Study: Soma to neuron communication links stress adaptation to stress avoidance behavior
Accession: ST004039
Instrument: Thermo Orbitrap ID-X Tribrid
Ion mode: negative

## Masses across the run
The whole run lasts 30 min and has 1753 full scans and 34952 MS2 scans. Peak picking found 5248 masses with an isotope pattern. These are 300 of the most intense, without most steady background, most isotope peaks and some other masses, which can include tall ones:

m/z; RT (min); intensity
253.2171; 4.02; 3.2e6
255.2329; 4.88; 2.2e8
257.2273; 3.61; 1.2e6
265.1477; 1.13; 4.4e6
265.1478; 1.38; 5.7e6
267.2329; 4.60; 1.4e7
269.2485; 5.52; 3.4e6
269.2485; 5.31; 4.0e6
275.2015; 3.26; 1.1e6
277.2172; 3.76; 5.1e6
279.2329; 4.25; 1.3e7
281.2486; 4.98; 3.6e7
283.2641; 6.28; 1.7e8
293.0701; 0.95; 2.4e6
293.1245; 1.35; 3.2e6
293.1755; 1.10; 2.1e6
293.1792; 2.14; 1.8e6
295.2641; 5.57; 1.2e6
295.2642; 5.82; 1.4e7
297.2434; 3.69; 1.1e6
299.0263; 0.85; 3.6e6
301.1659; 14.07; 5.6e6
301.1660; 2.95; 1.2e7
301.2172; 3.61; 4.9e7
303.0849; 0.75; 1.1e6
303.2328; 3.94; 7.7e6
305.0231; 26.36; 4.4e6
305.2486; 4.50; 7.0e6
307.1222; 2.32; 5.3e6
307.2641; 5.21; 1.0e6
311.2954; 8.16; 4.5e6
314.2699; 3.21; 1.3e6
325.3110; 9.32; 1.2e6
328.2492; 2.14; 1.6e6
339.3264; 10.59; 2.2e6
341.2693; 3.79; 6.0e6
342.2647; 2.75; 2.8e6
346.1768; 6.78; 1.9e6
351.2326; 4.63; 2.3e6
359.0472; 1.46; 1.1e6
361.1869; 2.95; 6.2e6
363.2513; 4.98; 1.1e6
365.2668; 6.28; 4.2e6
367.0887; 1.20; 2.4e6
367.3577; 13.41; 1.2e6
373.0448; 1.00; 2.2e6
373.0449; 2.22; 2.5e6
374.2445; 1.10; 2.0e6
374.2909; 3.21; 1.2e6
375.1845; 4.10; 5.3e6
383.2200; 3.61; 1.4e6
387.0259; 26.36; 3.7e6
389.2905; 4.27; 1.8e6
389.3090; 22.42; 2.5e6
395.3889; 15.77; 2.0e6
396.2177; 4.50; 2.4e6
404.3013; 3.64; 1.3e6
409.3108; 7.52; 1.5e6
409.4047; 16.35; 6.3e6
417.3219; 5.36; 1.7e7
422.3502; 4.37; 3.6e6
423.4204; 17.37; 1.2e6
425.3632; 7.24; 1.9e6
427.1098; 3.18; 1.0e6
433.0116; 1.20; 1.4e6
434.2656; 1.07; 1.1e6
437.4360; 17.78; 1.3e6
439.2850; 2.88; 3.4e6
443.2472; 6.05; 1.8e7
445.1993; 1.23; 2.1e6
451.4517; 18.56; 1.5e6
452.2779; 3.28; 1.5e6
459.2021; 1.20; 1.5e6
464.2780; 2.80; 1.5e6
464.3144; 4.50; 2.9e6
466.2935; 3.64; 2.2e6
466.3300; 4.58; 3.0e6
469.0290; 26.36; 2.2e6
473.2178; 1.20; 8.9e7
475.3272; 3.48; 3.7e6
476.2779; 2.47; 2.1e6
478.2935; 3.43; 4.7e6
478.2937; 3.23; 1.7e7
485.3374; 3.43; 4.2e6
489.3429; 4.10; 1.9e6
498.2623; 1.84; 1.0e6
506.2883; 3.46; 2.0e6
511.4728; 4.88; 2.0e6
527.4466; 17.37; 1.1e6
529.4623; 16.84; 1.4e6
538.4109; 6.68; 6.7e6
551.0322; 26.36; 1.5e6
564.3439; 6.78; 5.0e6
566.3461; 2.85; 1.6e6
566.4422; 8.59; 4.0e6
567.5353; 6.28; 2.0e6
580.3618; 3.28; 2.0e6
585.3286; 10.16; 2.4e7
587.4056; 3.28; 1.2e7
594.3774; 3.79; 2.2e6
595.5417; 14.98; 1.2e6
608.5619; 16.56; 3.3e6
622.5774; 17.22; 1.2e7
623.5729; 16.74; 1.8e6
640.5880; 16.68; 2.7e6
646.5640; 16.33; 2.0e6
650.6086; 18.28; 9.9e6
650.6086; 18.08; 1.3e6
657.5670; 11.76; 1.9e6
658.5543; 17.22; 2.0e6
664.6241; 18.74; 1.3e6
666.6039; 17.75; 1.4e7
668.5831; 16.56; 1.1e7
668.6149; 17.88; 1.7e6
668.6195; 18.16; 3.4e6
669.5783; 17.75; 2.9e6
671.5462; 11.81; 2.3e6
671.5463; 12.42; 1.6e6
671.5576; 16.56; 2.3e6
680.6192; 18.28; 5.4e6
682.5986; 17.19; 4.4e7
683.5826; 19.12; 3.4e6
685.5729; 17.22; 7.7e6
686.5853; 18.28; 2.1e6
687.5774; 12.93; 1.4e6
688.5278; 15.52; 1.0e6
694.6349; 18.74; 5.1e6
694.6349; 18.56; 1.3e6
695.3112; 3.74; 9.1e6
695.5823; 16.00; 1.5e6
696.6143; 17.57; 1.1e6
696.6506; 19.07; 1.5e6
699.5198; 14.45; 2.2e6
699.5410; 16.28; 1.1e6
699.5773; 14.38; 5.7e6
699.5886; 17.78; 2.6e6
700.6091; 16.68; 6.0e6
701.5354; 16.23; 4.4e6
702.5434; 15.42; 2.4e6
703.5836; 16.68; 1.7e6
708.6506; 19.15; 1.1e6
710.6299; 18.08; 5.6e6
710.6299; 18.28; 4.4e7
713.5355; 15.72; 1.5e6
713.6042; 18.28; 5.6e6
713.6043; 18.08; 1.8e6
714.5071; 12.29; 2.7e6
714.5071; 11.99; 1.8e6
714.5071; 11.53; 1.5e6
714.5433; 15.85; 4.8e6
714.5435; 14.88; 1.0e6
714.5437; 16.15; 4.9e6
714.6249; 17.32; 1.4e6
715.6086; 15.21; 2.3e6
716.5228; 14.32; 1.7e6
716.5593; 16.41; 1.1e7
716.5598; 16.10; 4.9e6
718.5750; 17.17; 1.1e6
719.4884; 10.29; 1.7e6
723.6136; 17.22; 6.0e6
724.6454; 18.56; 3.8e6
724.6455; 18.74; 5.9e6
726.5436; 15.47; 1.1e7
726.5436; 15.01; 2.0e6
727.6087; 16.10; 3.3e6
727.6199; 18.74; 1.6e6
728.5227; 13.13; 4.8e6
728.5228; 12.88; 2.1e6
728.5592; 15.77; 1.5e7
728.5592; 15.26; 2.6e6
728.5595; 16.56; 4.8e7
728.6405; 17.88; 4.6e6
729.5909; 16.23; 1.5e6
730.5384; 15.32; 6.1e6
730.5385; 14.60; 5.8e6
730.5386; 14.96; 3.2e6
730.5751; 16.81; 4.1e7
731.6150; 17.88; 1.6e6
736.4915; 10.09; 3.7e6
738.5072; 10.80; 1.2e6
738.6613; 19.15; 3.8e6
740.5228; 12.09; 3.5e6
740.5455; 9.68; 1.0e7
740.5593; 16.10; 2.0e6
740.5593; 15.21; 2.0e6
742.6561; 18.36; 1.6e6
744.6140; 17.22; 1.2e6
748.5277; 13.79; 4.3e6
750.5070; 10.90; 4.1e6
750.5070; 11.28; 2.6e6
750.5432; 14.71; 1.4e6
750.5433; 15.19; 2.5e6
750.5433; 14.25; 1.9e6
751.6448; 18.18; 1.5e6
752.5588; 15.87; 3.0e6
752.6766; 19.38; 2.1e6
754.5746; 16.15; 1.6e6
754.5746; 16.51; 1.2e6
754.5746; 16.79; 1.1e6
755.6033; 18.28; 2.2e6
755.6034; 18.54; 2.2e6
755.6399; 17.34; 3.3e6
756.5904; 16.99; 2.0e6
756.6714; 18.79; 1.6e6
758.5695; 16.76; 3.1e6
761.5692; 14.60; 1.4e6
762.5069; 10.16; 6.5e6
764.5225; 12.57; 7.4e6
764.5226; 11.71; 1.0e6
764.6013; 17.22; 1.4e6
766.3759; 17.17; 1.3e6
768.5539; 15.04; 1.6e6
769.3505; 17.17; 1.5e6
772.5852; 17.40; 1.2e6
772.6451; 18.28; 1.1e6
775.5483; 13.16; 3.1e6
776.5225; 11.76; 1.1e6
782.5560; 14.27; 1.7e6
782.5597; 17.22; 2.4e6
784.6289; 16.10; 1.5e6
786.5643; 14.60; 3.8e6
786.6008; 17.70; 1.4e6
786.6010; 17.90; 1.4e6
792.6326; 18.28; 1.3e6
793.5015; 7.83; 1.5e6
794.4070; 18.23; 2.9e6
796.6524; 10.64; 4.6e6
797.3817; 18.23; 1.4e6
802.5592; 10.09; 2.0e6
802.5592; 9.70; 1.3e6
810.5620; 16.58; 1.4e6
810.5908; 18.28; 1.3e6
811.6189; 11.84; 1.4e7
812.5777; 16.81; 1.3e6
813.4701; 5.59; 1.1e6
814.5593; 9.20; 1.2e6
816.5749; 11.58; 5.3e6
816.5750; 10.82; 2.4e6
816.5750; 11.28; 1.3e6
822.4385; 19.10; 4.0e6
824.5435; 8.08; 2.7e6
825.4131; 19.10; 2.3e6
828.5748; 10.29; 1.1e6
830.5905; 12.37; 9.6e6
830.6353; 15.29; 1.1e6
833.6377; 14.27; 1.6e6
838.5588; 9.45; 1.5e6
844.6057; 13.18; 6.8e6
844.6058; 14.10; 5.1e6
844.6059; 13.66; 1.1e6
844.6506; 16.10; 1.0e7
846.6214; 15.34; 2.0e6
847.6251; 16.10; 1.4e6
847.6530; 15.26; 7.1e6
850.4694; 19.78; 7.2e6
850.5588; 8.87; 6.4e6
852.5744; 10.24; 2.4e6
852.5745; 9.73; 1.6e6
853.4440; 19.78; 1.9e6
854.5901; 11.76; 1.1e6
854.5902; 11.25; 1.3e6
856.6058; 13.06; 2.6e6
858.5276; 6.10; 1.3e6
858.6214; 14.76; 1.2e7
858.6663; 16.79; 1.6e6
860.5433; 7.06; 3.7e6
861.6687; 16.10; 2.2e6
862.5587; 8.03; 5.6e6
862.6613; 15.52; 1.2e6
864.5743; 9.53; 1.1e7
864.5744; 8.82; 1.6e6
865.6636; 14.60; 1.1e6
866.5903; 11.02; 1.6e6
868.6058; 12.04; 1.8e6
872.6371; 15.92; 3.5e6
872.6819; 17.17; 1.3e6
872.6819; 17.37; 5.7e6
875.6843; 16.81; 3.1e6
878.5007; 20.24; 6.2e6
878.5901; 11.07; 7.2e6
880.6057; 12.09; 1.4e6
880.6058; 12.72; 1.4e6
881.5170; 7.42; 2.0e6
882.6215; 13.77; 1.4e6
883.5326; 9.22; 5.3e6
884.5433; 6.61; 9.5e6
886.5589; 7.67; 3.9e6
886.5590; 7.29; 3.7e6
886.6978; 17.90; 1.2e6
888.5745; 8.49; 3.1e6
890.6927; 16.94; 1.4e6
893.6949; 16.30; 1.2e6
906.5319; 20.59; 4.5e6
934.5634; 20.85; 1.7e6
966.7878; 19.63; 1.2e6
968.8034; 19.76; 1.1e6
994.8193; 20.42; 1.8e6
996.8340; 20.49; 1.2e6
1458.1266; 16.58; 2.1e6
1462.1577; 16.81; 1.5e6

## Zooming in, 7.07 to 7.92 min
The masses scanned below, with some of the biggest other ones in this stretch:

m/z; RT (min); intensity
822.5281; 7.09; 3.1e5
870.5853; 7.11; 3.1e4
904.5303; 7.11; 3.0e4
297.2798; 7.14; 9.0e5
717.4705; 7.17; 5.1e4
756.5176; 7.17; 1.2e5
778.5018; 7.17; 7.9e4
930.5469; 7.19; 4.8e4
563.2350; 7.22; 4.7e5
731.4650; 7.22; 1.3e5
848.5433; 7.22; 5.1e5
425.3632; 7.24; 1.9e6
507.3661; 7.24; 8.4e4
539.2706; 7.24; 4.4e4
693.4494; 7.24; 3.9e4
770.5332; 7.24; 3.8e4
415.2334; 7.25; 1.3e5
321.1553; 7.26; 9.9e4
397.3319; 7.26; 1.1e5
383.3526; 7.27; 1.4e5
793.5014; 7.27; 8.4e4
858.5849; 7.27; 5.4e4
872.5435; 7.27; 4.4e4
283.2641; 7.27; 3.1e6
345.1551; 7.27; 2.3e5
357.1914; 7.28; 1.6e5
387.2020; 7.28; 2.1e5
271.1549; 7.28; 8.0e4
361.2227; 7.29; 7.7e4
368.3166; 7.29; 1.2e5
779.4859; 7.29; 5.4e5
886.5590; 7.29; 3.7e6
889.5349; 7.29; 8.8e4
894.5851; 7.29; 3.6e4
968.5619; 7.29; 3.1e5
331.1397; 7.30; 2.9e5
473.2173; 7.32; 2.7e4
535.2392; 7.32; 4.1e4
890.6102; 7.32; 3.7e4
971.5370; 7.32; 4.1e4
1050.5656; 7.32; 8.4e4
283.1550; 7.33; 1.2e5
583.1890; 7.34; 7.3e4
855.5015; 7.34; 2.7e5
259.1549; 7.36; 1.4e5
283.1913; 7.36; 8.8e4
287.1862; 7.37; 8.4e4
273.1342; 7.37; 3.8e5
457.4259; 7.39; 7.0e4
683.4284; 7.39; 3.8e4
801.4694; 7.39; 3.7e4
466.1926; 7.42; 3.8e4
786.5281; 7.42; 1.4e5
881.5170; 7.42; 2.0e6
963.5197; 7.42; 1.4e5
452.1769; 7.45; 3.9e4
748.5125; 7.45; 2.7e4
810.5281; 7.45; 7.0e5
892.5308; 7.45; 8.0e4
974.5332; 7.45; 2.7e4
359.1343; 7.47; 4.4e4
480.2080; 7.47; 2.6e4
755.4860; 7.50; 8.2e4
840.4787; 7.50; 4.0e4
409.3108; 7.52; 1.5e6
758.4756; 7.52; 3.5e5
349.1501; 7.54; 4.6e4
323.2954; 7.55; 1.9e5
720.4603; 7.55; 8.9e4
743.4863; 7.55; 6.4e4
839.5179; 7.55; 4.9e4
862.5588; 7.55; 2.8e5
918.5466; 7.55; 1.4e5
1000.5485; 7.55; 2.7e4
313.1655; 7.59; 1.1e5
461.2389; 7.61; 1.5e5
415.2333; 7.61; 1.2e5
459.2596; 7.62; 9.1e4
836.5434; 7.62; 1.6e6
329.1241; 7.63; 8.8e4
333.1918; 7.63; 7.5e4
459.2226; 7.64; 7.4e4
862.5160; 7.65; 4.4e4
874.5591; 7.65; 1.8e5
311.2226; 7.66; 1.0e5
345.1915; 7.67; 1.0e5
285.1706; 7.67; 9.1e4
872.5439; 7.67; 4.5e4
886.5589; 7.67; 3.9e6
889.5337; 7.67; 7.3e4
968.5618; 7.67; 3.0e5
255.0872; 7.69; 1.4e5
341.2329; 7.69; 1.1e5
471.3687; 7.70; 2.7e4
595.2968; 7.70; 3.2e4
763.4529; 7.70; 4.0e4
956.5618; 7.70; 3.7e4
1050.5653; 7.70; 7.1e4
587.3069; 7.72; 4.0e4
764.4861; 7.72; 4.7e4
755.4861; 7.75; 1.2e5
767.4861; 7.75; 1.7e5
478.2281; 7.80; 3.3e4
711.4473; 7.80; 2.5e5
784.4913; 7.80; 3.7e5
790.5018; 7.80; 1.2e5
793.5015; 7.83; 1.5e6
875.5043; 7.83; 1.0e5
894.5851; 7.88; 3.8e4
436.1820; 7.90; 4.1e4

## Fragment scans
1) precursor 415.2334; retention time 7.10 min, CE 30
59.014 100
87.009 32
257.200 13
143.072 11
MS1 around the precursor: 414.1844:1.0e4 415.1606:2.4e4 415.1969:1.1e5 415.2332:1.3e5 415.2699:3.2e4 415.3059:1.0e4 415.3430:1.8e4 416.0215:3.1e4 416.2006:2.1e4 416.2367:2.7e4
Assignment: The ion is C21H35O8-.
Peaks: 59.014 C2H3O2-; 87.009 C3H3O3-; 143.072 C7H11O3-

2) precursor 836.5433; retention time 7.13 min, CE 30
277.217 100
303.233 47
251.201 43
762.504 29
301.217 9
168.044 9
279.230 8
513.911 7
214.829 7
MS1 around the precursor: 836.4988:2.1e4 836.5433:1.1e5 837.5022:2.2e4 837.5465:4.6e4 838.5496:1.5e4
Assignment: Lipid: PC 36:6 (C44H76NO8P, [M+CH3COO]-). Only the total of carbons and double bonds is known.
Peaks: 251.201 C16H27O2-; 277.217 C18H29O2-; 301.217 C20H29O2-; 303.233 C20H31O2-

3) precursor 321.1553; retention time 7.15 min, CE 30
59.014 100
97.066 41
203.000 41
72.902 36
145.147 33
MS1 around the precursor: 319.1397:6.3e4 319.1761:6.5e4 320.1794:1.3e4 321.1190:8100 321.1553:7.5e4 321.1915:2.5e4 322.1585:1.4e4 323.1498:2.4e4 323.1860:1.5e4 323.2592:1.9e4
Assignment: Best ion formula, uncertain: C14H25O8-.
Peaks: 59.014 C2H3O2-; 97.066 C6H9O-

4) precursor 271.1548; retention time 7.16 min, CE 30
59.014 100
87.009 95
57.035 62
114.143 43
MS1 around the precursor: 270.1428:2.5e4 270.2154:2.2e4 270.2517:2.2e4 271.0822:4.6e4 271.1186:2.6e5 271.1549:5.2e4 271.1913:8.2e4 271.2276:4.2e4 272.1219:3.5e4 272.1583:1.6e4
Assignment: Best ion formula, uncertain: C14H23O5-. The spectrum may be mixed.
Peaks: 57.035 C3H5O-; 59.014 C2H3O2-; 87.009 C3H3O3-

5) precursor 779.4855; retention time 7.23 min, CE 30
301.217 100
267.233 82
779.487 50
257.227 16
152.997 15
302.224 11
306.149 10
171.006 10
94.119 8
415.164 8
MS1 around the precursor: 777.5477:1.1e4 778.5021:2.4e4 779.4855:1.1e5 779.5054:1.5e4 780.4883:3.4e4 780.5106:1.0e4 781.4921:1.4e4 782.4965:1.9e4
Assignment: phosphatidylglycerol (or its isomer BMP); PG 17:1_20:5; C43H73O10P; [M-H]-.
Peaks: 171.006 C3H8O6P-; 257.227 C19H29-; 267.233 C17H31O2-; 301.217 C20H29O2-; 779.487 precursor

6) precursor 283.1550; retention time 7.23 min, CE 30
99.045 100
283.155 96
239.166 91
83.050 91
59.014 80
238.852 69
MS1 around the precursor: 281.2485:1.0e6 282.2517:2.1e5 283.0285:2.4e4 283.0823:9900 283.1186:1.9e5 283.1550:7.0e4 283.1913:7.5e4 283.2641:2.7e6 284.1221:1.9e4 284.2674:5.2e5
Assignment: The ion is C15H23O5-.
Peaks: 59.014 C2H3O2-; 83.050 C5H7O-; 99.045 C5H7O2-; 283.155 precursor

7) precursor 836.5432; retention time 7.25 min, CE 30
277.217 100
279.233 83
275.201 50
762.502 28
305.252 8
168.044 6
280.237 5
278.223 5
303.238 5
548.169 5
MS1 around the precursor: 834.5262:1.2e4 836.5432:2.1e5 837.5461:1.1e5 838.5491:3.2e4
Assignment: Ion C46H79NO10P-, likely [M+CH3COO]- of C44H76NO8P; structure open.
Peaks: 275.201 C18H27O2-; 277.217 C18H29O2-; 279.233 C18H31O2-

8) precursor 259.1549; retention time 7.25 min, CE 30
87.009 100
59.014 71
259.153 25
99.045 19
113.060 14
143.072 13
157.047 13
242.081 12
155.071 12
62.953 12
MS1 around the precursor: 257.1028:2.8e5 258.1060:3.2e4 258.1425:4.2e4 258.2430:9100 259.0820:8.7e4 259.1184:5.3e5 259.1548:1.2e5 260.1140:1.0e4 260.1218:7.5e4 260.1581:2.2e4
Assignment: The ion is C13H23O5-.
Peaks: 59.014 C2H3O2-; 87.009 C3H3O3-; 99.045 C5H7O2-; 113.060 C6H9O2-; 143.072 C7H11O3-; 155.071 C8H11O3-; 259.153 precursor

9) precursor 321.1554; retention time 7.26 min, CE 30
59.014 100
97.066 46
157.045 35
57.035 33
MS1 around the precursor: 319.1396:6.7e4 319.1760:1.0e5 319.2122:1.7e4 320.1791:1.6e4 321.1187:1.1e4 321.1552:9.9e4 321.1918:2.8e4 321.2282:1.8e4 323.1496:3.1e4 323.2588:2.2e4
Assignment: The ion is C14H25O8-.
Peaks: 57.035 C3H5O-; 59.014 C2H3O2-; 97.066 C6H9O-

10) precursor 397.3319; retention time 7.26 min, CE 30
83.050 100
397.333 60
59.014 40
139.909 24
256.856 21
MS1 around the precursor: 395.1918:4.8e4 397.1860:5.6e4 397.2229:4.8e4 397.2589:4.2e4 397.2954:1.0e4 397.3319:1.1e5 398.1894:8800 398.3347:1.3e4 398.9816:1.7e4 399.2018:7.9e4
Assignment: The ion is C24H45O4-.
Peaks: 59.014 C2H3O2-; 83.050 C5H7O-; 397.333 precursor

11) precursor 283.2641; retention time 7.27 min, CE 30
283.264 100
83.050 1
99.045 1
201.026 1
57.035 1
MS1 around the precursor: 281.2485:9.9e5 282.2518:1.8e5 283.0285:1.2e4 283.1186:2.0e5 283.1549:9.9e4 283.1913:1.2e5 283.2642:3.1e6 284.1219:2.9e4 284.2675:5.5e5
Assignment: The ion is C18H35O2-.
Peaks: 57.035 C3H5O-; 83.050 C5H7O-; 99.045 C5H7O2-; 283.264 precursor

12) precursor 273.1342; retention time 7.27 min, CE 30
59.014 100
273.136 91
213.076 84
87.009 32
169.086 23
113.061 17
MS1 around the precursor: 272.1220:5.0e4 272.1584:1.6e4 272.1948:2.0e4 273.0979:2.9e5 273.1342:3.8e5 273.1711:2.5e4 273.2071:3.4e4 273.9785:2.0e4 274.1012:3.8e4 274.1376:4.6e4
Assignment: No annotation.

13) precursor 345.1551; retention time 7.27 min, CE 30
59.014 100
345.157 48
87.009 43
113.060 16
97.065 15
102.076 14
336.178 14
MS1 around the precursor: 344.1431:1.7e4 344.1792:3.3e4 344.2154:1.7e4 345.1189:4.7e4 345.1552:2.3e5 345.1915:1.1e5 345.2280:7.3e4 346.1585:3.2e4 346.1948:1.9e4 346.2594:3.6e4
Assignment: The ion is C16H25O8-.
Peaks: 59.014 C2H3O2-; 87.009 C3H3O3-; 97.065 C6H9O-; 113.060 C6H9O2-; 345.157 precursor

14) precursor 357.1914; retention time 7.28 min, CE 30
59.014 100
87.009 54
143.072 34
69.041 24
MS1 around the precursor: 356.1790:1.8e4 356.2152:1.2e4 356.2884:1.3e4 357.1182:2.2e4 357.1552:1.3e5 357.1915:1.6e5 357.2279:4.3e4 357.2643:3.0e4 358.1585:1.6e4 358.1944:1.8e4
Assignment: The ion is C18H29O7-.
Peaks: 59.014 C2H3O2-; 87.009 C3H3O3-; 143.072 C7H11O3-

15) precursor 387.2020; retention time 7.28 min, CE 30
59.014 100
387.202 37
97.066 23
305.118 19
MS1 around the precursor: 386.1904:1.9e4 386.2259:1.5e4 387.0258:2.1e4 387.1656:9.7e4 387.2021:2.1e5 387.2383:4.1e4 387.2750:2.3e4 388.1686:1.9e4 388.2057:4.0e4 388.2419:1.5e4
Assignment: The ion is C19H31O8-.
Peaks: 59.014 C2H3O2-; 97.066 C6H9O-; 387.202 precursor

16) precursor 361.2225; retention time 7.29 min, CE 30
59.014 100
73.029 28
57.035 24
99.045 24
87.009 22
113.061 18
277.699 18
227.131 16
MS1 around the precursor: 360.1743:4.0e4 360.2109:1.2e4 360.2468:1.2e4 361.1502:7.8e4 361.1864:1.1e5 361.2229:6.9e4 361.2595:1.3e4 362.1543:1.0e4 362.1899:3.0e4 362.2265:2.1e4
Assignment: The ion is C18H33O7-.
Peaks: 57.035 C3H5O-; 59.014 C2H3O2-; 73.029 C3H5O2-; 87.009 C3H3O3-; 99.045 C5H7O2-; 113.061 C6H9O2-

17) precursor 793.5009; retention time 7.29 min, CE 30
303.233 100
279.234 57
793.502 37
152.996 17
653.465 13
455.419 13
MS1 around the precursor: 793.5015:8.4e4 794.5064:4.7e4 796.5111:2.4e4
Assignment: Level 3: PG 18:2_20:4 | C44H75O10P | [M-H]-.
Peaks: 152.996 C3H6O5P-; 303.233 C20H31O2-; 793.502 precursor

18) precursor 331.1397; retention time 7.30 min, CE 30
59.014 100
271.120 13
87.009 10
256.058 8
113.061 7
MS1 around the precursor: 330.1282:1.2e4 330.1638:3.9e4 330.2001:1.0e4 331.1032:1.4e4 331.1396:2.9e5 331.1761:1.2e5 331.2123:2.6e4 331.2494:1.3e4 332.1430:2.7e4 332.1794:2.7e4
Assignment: The ion is C15H23O8-.
Peaks: 59.014 C2H3O2-; 87.009 C3H3O3-; 113.061 C6H9O2-

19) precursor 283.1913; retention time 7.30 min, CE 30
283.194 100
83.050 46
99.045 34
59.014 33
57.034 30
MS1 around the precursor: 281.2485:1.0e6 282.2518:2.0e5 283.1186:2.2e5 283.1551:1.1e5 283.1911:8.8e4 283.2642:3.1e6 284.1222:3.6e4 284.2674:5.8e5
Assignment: The ion is C16H27O4-.
Peaks: 57.034 C3H5O-; 59.014 C2H3O2-; 83.050 C5H7O-; 99.045 C5H7O2-; 283.194 precursor

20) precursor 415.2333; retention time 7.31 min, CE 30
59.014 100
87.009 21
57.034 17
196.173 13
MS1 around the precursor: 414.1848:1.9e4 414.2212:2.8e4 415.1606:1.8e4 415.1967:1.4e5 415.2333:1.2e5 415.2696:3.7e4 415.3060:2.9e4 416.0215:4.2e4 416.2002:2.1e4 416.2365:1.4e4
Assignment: The ion is C21H35O8-.
Peaks: 57.034 C3H5O-; 59.014 C2H3O2-; 87.009 C3H3O3-

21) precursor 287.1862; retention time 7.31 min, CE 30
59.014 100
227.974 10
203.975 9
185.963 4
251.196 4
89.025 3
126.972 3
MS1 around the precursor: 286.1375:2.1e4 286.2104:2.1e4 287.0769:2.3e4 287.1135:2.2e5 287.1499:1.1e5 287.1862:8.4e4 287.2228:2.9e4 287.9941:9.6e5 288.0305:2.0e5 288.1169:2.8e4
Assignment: The ion is C15H27O5-. This ion alone may not settle the call.
Peaks: 59.014 C2H3O2-

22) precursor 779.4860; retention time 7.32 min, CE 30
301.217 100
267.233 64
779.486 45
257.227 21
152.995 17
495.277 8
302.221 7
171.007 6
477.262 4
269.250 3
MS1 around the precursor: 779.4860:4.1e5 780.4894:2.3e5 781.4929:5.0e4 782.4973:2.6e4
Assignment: Lipid: PG 17:1_20:5 (C43H73O10P, [M-H]-). Double-bond positions are not determined.
Peaks: 152.995 C3H6O5P-; 171.007 C3H8O6P-; 257.227 C19H29-; 267.233 C17H31O2-; 301.217 C20H29O2-; 477.262 C23H42O8P-; 779.486 precursor

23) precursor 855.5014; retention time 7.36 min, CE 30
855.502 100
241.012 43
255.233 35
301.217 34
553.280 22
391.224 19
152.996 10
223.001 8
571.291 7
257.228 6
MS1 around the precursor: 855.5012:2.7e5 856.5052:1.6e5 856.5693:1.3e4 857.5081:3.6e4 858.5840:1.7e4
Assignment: phosphatidylinositol; PI 16:0_20:5; C45H77O13P; [M-H]-. Double-bond positions are not determined.
Peaks: 152.996 C3H6O5P-; 223.001 C6H8O7P-; 241.012 C6H10O8P-; 255.233 C16H31O2-; 257.228 C19H29-; 301.217 C20H29O2-; 855.502 precursor

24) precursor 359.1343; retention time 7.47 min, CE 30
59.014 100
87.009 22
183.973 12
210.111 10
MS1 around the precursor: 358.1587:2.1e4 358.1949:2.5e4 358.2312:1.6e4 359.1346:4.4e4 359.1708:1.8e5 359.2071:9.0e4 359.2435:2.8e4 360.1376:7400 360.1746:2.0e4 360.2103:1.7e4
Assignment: The ion is C16H23O9-.
Peaks: 59.014 C2H3O2-; 87.009 C3H3O3-

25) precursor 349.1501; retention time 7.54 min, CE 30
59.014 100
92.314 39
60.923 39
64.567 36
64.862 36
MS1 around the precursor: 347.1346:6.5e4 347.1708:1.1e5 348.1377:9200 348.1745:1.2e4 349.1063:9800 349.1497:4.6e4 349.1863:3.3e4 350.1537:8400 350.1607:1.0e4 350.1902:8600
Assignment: Best ion formula, uncertain: C15H25O9-. This scan alone may not settle the call. Some main peaks are unassigned, so the spectrum may be mixed.

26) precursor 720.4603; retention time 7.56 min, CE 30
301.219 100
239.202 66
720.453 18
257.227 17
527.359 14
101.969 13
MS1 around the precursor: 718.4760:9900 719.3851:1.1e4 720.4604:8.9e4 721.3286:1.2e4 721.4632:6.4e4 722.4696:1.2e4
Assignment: The ion is C40H67NO8P-.

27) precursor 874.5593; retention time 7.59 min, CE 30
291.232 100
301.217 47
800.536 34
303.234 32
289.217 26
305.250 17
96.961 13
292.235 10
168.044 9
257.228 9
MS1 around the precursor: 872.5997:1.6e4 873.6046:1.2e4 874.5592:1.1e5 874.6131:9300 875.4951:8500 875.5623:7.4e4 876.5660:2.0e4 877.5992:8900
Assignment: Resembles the [M+CH3COO]- spectrum of PC 38:7 (m/z 862.5604); the precursor differs by +C. (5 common, 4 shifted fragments) So [M+CH3COO]- of C47H78NO8P. The formula is firmer than the structure.
Peaks: 257.228 C19H29-; 289.217 C19H29O2-; 291.232 C19H31O2-; 301.217 C20H29O2-; 303.234 C20H31O2-

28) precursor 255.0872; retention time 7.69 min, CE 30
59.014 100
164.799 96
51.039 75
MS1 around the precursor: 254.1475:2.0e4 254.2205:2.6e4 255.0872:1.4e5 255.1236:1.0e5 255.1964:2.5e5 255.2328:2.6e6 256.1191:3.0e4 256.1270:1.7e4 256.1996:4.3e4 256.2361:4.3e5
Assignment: Best ion formula, uncertain: C12H15O6-. The spectrum may be mixed.

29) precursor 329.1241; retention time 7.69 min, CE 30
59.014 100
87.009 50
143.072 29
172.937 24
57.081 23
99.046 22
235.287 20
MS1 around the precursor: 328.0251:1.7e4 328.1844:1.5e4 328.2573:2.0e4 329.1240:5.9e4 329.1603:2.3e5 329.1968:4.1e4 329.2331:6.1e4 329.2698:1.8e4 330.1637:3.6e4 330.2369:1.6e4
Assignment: Best ion formula, uncertain: C15H21O8-. This scan alone may not settle the call. The spectrum may be mixed.
Peaks: 59.014 C2H3O2-; 87.009 C3H3O3-; 99.046 C5H7O2-; 143.072 C7H11O3-

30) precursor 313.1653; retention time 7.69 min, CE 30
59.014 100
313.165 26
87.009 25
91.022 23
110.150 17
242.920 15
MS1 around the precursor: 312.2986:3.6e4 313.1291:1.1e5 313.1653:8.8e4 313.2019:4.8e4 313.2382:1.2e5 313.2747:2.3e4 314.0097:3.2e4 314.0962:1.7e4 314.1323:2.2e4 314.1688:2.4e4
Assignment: Best ion formula, uncertain: C16H25O6-. The spectrum may be mixed.
Peaks: 59.014 C2H3O2-; 87.009 C3H3O3-; 313.165 precursor

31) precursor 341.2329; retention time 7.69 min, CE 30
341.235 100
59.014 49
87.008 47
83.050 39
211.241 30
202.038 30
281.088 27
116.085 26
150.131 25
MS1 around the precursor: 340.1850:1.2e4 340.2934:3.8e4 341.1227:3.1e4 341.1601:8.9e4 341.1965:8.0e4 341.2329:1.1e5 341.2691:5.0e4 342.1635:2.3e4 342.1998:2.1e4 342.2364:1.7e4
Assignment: Best ion formula, uncertain: C19H33O5-. The spectrum may be mixed.
Peaks: 59.014 C2H3O2-; 83.050 C5H7O-; 87.008 C3H3O3-; 341.235 precursor

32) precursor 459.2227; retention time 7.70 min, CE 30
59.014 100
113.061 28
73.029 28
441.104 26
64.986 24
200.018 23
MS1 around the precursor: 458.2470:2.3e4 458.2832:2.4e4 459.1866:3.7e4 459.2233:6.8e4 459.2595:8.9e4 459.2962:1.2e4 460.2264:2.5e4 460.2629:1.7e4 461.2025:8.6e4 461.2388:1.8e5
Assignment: The ion is C22H35O10-. This scan alone may not settle the call. The spectrum may be mixed.
Peaks: 59.014 C2H3O2-; 73.029 C3H5O2-; 113.061 C6H9O2-

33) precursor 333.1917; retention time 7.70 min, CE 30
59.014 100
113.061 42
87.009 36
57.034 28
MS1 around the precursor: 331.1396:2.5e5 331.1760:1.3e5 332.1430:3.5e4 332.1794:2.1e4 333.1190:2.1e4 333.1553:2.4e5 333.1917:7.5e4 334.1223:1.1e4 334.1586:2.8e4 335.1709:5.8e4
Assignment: Best ion formula, uncertain: C16H29O7-. This scan alone may not settle the call. The spectrum may be mixed.
Peaks: 57.034 C3H5O-; 59.014 C2H3O2-; 87.009 C3H3O3-; 113.061 C6H9O2-

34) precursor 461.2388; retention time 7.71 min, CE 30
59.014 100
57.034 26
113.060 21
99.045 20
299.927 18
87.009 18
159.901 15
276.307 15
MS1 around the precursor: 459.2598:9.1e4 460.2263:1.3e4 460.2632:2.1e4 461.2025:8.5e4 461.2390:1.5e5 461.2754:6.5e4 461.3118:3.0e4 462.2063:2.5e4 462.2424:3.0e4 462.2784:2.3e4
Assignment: Best ion formula, uncertain: C22H37O10-. The spectrum may be mixed.
Peaks: 57.034 C3H5O-; 59.014 C2H3O2-; 87.009 C3H3O3-; 99.045 C5H7O2-; 113.060 C6H9O2-

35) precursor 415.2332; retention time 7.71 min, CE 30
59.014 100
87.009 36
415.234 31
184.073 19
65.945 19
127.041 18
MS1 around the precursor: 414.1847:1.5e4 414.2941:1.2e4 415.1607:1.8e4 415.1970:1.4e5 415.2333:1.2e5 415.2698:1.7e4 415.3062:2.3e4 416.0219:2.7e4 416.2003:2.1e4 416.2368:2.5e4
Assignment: Ion C21H35O8-, likely [M+HCOO]- of C20H34O6; structure open. The spectrum may be mixed.
Possible structures for C20H34O6 [M+HCOO]- (probability): Platenolide II, CCC1CC(C)C(O)C=CC=CCC(C)OC(=O)CC(O)C(OC)C1O 0.28; none of these 0.72
Peaks: 59.014 C2H3O2-; 87.009 C3H3O3-; 127.041 C6H7O3-; 415.234 precursor

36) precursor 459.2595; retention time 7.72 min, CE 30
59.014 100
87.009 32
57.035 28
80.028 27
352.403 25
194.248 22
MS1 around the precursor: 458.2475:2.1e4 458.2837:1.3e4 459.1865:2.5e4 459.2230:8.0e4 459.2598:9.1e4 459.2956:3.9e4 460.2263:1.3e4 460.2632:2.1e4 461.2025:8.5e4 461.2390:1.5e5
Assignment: Best ion formula, uncertain: C23H39O9-. This scan alone may not settle the call. The spectrum may be mixed.
Peaks: 57.035 C3H5O-; 59.014 C2H3O2-; 87.009 C3H3O3-

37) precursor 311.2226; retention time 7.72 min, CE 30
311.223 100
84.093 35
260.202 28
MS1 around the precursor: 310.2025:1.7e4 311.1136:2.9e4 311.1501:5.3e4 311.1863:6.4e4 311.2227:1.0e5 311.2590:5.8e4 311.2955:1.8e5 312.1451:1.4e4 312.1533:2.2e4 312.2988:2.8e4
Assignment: Best ion formula, uncertain: C18H31O4-. This scan alone may not settle the call. The spectrum may be mixed.

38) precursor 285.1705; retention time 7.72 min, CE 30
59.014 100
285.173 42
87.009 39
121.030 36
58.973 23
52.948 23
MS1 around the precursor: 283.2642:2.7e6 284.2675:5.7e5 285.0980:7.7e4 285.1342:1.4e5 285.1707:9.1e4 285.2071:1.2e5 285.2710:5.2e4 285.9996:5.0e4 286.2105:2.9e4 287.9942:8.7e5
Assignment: Best ion formula, uncertain: C15H25O5-. The spectrum may be mixed.
Peaks: 59.014 C2H3O2-; 87.009 C3H3O3-; 121.030 C7H5O2-; 285.173 precursor

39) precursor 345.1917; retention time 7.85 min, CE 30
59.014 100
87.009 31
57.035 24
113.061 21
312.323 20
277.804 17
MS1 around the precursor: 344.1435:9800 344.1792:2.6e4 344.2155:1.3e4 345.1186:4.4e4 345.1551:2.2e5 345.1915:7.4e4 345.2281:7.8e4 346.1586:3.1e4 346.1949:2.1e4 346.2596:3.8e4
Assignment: The ion is C17H29O7-.
Peaks: 57.035 C3H5O-; 59.014 C2H3O2-; 87.009 C3H3O3-; 113.061 C6H9O2-

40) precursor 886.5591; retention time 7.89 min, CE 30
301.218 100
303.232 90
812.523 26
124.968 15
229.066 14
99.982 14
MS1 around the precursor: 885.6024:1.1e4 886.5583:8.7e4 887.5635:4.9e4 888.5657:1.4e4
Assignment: Lipid: PC 20:4_20:5 (C48H78NO8P, [M+CH3COO]-).
Peaks: 229.066 C17H9O-; 301.218 C20H29O2-; 303.232 C20H31O2-; 812.523 C47H75NO8P- (C3H6O2 lost)

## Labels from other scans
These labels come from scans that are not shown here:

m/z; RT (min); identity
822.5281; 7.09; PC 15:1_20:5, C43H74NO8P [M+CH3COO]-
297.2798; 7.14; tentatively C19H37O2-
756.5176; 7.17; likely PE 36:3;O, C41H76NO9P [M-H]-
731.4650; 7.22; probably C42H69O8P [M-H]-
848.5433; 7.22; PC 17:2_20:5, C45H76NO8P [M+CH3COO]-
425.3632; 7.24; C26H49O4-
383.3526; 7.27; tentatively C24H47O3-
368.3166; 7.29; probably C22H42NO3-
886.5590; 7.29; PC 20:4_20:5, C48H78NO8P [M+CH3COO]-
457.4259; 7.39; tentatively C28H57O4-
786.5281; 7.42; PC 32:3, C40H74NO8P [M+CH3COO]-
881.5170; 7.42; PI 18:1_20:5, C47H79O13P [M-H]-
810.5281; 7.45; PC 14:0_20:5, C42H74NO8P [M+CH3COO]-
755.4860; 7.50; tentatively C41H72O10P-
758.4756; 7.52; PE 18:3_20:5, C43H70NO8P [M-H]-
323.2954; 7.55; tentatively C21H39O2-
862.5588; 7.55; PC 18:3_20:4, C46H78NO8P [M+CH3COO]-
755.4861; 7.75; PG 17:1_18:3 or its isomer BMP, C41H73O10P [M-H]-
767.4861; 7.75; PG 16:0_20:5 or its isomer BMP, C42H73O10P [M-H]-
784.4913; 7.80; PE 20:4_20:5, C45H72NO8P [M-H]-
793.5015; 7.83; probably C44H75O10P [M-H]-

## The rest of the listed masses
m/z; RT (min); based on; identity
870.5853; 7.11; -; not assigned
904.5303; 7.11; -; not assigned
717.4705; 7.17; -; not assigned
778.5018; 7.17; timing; probably [M+Na-2H]- of the molecule that gives 756.5176 (likely PE 36:3;O)
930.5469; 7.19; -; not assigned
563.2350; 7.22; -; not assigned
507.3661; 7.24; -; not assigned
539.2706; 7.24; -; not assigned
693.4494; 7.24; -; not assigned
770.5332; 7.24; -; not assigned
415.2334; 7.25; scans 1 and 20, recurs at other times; C21H35O8- (perhaps background, or a peak's tail)
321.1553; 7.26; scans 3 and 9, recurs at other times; tentatively C14H25O8- (perhaps background, or a peak's tail)
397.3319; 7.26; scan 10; C24H45O4-
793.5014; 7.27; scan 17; PG 18:2_20:4 or its isomer BMP, C44H75O10P [M-H]-
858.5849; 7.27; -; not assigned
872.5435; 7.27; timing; probably [M+HCOO]- of the molecule that gives 886.5590 (PC 20:4_20:5)
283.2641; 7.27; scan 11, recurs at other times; C18H35O2- (perhaps background, or a peak's tail)
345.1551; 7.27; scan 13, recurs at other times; C16H25O8- (perhaps background, or a peak's tail)
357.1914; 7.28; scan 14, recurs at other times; C18H29O7- (perhaps background, or a peak's tail)
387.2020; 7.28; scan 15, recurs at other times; C19H31O8- (perhaps background, or a peak's tail)
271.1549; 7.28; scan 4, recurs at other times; tentatively C14H23O5- (the spectrum may be mixed) (perhaps background, or a peak's tail)
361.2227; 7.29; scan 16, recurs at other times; C18H33O7- (perhaps background, or a peak's tail)
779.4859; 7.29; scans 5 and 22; PG 17:1_20:5 or its isomer BMP, C43H73O10P [M-H]-
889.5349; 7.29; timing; probably [M+NO3]- of the molecule that gives 886.5590 (PC 20:4_20:5)
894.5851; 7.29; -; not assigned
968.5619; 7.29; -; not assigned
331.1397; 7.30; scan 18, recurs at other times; C15H23O8- (perhaps background, or a peak's tail)
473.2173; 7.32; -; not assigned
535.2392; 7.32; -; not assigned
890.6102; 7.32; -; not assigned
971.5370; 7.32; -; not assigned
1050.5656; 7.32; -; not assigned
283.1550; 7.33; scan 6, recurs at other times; C15H23O5- (perhaps background, or a peak's tail)
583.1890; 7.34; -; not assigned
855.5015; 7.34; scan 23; PI 16:0_20:5, C45H77O13P [M-H]-
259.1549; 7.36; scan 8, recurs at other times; C13H23O5- (perhaps background, or a peak's tail)
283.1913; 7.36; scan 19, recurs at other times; C16H27O4- (perhaps background, or a peak's tail)
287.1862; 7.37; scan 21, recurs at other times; probably C15H27O5- (perhaps background, or a peak's tail)
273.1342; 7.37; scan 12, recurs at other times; not assigned (perhaps background, or a peak's tail)
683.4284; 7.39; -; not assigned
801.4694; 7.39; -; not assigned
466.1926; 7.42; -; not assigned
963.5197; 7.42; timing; probably [M-H+CH3COONa]- of the molecule that gives 881.5170 (PI 18:1_20:5)
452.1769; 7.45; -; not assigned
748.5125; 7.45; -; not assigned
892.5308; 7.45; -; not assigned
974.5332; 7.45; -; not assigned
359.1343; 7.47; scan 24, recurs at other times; C16H23O9- (perhaps background, or a peak's tail)
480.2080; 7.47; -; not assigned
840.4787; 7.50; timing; probably [M-H+CH3COONa]- of the molecule that gives 758.4756 (PE 18:3_20:5)
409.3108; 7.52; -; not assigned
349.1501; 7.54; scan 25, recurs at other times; tentatively C15H25O9- (the spectrum may be mixed) (perhaps background, or a peak's tail)
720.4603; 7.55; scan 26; probably C40H67NO8P-
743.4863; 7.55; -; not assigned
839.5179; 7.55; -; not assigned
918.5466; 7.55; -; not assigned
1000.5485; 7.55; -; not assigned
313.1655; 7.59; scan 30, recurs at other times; tentatively C16H25O6- (the spectrum may be mixed) (perhaps background, or a peak's tail)
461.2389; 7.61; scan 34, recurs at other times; tentatively C22H37O10- (the spectrum may be mixed) (perhaps background, or a peak's tail)
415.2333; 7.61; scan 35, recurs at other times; probably C20H34O6 [M+HCOO]- (the spectrum may be mixed) (perhaps background, or a peak's tail)
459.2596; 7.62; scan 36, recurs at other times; tentatively C23H39O9- (the spectrum may be mixed) (perhaps background, or a peak's tail)
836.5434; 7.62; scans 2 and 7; PC 36:6, C44H76NO8P [M+CH3COO]-
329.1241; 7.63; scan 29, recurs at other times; tentatively C15H21O8- (the spectrum may be mixed) (perhaps background, or a peak's tail)
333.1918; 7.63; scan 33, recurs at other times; tentatively C16H29O7- (the spectrum may be mixed) (perhaps background, or a peak's tail)
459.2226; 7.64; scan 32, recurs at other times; probably C22H35O10- (the spectrum may be mixed) (perhaps background, or a peak's tail)
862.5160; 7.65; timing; probably [M+Cl]- of the molecule that gives 886.5589 (PC 20:4_20:5)
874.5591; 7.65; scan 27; probably C47H78NO8P [M+CH3COO]-
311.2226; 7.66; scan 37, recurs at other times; tentatively C18H31O4- (the spectrum may be mixed) (perhaps background, or a peak's tail)
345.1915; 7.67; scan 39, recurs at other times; C17H29O7- (perhaps background, or a peak's tail)
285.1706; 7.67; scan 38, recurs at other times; tentatively C15H25O5- (the spectrum may be mixed) (perhaps background, or a peak's tail)
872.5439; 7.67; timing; probably [M+HCOO]- of the molecule that gives 886.5589 (PC 20:4_20:5)
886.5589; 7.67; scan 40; PC 20:4_20:5, C48H78NO8P [M+CH3COO]-
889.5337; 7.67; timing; probably [M+NO3]- of the molecule that gives 886.5589 (PC 20:4_20:5)
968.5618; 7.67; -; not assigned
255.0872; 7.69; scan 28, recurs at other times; tentatively C12H15O6- (the spectrum may be mixed) (perhaps background, or a peak's tail)
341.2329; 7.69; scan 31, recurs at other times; tentatively C19H33O5- (the spectrum may be mixed) (perhaps background, or a peak's tail)
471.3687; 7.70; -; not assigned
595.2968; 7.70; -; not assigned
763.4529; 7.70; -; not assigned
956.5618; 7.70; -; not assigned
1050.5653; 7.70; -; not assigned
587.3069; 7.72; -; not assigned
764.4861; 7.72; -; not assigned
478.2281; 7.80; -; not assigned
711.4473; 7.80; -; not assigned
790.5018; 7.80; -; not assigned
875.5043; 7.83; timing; probably [M-H+CH3COONa]- of the molecule that gives 793.5015 (C44H75O10P)
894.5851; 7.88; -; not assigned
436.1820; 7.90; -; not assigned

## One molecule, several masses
- At 7.17 min, 2 masses probably come from one molecule, likely PE 36:3;O (C41H76NO9P): 756.5176 [M-H]- and 778.5018 [M+Na-2H]-.
- At 7.29 min, 3 masses probably come from one molecule, PC 20:4_20:5 (C48H78NO8P): 886.5590 [M+CH3COO]-, 872.5435 [M+HCOO]- and 889.5349 [M+NO3]-.
- At 7.42 min, 2 masses probably come from one molecule, PI 18:1_20:5 (C47H79O13P): 881.5170 [M-H]- and 963.5197 [M-H+CH3COONa]-.
- At 7.52 min, 2 masses probably come from one molecule, PE 18:3_20:5 (C43H70NO8P): 758.4756 [M-H]- and 840.4787 [M-H+CH3COONa]-.
- At 7.67 min, 4 masses probably come from one molecule, PC 20:4_20:5 (C48H78NO8P): 886.5589 [M+CH3COO]-, 872.5439 [M+HCOO]-, 862.5160 [M+Cl]- and 889.5337 [M+NO3]-.
- At 7.83 min, 2 masses probably come from one molecule, C44H75O10P: 793.5015 [M-H]- and 875.5043 [M-H+CH3COONa]-.